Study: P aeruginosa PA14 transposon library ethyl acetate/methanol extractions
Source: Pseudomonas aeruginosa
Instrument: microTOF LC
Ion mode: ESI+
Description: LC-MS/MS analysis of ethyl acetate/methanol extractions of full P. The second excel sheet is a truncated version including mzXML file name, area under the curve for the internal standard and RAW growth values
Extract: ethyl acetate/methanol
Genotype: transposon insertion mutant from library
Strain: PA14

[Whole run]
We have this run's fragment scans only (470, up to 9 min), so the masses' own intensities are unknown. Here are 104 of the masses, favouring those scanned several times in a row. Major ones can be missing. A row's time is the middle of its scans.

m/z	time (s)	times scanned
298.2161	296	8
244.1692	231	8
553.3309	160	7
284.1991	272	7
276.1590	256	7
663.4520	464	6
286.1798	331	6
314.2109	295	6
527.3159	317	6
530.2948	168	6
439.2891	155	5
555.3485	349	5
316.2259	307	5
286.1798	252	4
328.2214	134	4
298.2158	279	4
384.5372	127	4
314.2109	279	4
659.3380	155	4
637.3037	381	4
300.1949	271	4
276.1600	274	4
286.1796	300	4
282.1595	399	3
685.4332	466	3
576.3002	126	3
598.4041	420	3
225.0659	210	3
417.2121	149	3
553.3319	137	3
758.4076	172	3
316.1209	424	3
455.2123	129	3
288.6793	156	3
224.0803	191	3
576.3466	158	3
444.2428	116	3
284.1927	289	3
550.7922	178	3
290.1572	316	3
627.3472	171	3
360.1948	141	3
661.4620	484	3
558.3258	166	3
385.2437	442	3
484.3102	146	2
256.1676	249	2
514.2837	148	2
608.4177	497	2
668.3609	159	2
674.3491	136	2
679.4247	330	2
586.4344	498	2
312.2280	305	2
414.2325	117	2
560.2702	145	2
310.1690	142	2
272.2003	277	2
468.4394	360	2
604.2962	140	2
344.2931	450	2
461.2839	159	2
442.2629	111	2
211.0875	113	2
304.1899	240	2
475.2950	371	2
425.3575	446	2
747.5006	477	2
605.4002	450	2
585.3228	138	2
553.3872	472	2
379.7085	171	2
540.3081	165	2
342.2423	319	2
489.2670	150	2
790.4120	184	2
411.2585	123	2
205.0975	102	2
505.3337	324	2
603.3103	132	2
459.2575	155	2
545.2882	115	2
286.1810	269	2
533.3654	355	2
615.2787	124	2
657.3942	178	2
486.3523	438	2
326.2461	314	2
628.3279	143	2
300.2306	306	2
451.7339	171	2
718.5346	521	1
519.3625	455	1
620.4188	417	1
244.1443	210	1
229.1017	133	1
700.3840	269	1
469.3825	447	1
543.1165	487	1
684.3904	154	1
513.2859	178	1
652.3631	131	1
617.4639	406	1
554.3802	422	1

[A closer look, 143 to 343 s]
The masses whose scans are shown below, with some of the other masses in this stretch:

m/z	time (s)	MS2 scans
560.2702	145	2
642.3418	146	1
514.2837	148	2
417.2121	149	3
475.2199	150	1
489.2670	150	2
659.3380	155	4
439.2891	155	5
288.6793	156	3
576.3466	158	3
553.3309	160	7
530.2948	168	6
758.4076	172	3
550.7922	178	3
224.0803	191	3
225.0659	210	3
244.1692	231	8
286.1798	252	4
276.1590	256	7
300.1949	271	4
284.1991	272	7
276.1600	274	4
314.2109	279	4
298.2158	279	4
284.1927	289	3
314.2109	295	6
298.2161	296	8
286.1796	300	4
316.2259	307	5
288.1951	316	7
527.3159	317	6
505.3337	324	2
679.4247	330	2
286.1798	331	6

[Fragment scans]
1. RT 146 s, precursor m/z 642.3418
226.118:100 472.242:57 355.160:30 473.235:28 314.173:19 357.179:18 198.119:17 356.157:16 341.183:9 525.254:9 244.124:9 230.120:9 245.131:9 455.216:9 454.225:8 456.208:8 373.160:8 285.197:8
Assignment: Best ion formula, uncertain: C28H48N7O10+. This scan alone may not settle the call.

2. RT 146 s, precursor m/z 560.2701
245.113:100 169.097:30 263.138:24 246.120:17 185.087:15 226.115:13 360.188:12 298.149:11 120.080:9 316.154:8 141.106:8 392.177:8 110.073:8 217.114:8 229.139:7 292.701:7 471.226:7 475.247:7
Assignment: Tentatively CC(N)C(=O)N1CCCC1C(=O)NC(Cc1ccccc1)C(=O)N1CCCC1C(=O)NC(CCC(=O)O)C(=O)O or a related isomer (C27H37N5O8, [M+H]+). This scan alone may not settle the call.

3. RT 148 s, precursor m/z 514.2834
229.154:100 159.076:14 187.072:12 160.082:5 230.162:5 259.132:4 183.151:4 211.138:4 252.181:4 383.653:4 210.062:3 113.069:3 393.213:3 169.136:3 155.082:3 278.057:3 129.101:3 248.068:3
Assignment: Assigned product ions: 229.154 C11H21N2O3+, 187.072 C7H11N2O4+, 159.076 C6H11N2O3+. C23H40N5O8+; most likely C23H39N5O8 as [M+H]+. No structure assigned.

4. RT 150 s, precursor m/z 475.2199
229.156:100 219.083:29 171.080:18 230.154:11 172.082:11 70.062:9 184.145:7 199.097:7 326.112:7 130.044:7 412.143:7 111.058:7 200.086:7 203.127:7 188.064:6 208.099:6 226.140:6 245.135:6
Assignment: C20H35N4O7S+; most likely C20H34N4O7S as [M+H]+. No structure assigned. This scan alone may not settle the call.

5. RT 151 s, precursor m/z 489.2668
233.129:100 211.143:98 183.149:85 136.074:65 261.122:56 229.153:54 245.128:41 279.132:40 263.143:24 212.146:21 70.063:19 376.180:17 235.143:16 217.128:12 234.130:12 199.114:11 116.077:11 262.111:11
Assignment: Fragments: 261.122 C14H17N2O3+, 245.128 C14H17N2O2+, 233.129 C13H17N2O2+, 229.153 C11H21N2O3+, 211.143 C11H19N2O2+, 183.149 C10H19N2O+. Tentatively CC(C)CC(N)C(=O)N1CCCC1C(=O)NC(Cc1ccc(O)cc1)C(=O)N1CCCC1C(=O)O or a related isomer (C25H36N4O6, [M+H]+). Class: Polypeptides.
Structure candidates for C25H36N4O6 [M+H]+, most likely first:
- CC(C)CC(N)C(=O)N1CCCC1C(=O)NC(Cc1ccc(O)cc1)C(=O)N1CCCC1C(=O)O: 38%
- CCC(C)C(N)C(=O)N1CCCC1C(=O)NC(Cc1ccc(O)cc1)C(=O)N1CCCC1C(=O)O (in silico): 6%
- not listed: 56%

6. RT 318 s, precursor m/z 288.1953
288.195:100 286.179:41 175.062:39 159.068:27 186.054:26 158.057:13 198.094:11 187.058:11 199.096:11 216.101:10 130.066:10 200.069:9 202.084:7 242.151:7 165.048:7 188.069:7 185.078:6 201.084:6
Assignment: Fragments: 216.101 C13H14NO2+, 130.066 C9H8N+. Best ion formula, uncertain: C18H26NO2+.

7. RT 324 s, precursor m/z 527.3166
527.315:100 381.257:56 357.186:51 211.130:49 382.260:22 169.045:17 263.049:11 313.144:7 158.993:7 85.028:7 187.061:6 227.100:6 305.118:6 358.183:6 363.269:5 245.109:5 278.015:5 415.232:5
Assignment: Tentatively Rha-C10-C10, CCCCCCCC(CC(=O)O)OC(=O)CC(CCCCCCC)OC1OC(C)C(O)C(O)C1O or a related isomer (C26H48O9, [M+Na]+). This scan alone may not settle the call.

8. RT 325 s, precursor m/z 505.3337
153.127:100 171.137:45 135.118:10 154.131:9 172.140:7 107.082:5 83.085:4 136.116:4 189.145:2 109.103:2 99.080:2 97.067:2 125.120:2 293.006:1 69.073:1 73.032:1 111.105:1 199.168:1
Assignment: Fragments: 171.137 C10H19O2+, 153.127 C10H17O+. Likely Rha-C10-C10, CCCCCCCC(CC(=O)O)OC(=O)CC(CCCCCCC)OC1OC(C)C(O)C(O)C1O or a close isomer (C26H48O9, [M+H]+). Class: Fatty Acyls.

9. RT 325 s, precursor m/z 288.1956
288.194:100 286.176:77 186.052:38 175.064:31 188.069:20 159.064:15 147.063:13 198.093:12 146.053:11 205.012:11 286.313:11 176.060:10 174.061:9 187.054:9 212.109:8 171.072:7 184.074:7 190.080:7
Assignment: Best ion formula, uncertain: C18H26NO2+. Some main peaks are unassigned, so the spectrum may be mixed.

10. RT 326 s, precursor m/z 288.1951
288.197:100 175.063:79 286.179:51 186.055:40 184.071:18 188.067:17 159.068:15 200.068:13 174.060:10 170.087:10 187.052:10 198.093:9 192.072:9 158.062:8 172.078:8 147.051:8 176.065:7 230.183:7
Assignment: Assigned ions: 172.078 C11H10NO+, 158.062 C10H8NO+. Best ion formula, uncertain: C18H26NO2+.

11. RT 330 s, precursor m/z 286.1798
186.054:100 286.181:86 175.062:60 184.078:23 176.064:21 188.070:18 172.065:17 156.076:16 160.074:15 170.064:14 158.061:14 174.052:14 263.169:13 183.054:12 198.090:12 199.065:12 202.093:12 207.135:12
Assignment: Fragments: 188.070 C11H10NO2+, 186.054 C11H8NO2+, 160.074 C10H10NO+. Best ion formula, uncertain: C18H24NO2+.
Structure candidates for C18H23NO2 [M+H]+, most likely first:
- 1-hydroxy-2-(non-1-en-1-yl)quinolin-4-one, CCCCCCCC=Cc1cc(=O)c2ccccc2n1O: 31%
- 1-hydroxy-2-[(E)-non-2-enyl]quinolin-4-one, CCCCCCC=CCc1cc(=O)c2ccccc2n1O: 5%
- 1-(4-octylphenyl)pyrrole-2,5-dione, CCCCCCCCc1ccc(N2C(=O)C=CC2=O)cc1: 4%
- not listed: 60%

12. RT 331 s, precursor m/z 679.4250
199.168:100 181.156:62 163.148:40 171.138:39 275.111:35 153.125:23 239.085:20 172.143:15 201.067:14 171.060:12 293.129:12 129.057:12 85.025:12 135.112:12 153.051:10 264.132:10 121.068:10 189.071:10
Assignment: Tentatively CCCCCCCCCC(CC(=O)O)OC(=O)CC(CCCCCCC)OC1OC(C)C(O)C(O)C1OC1OC(C)C(O)C(O)C1O or a related isomer (C34H62O13, [M+H]+). Class: Fatty Acyls. This scan alone may not settle the call.
Structure candidates for C34H62O13 [M+H]+, most likely first:
- CCCCCCCCCC(CC(=O)O)OC(=O)CC(CCCCCCC)OC1OC(C)C(O)C(O)C1OC1OC(C)C(O)C(O)C1O: 13%
- CCCCCCCCCC(CC(=O)OC(CCCCCCC)CC(=O)O)OC1OC(C)C(O)C(O)C1OC1OC(C)C(O)C(O)C1O: 11%
- CCCCCCCCCC(CC(=O)O)OC(=O)CC(CCCCCCC)OC1OC(C)C(O)C(OC2OC(C)C(O)C(O)C2O)C1O: 3%
- not listed: 73%

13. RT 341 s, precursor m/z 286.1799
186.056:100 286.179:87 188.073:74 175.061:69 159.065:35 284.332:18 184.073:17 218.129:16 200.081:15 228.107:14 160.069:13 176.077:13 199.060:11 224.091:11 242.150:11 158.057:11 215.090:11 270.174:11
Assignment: Best ion formula, uncertain: C18H24NO2+. This scan alone may not settle the call.

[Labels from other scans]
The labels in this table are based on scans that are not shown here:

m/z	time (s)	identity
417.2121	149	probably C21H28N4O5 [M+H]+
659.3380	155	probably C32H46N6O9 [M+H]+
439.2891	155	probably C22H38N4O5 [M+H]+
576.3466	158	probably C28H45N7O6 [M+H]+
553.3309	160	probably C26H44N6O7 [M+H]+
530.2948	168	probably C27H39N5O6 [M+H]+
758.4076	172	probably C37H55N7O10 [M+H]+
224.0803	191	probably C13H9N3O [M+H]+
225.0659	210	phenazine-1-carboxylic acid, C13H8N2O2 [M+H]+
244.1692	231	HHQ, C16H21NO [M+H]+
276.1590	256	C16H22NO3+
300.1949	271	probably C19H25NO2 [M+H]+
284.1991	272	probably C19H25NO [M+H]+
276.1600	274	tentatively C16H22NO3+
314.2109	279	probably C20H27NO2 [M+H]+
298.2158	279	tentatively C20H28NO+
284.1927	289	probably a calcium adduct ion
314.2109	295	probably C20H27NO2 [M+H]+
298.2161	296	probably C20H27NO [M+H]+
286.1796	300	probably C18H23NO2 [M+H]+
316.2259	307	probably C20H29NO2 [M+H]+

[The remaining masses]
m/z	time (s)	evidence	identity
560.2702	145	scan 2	tentatively CC(N)C(=O)N1CCCC1C(=O)NC(Cc1ccccc1)C(=O)N1CCCC1C(=O)NC(CCC(=O)O)C(=O)O or an isomer, C27H37N5O8 [M+H]+
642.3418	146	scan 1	tentatively C28H48N7O10+
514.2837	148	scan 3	probably C23H39N5O8 [M+H]+
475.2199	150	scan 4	probably C20H34N4O7S [M+H]+
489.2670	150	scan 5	tentatively CC(C)CC(N)C(=O)N1CCCC1C(=O)NC(Cc1ccc(O)cc1)C(=O)N1CCCC1C(=O)O or an isomer, C25H36N4O6 [M+H]+
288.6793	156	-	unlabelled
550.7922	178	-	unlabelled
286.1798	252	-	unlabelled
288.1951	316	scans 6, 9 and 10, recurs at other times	tentatively C18H26NO2+ (perhaps background, or a peak's tail)
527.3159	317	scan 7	tentatively Rha-C10-C10 or an isomer, C26H48O9 [M+Na]+
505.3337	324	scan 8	likely Rha-C10-C10 or an isomer, C26H48O9 [M+H]+
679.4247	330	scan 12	tentatively CCCCCCCCCC(CC(=O)O)OC(=O)CC(CCCCCCC)OC1OC(C)C(O)C(O)C1OC1OC(C)C(O)C(O)C1O or an isomer, C34H62O13 [M+H]+
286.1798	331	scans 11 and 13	tentatively C18H24NO2+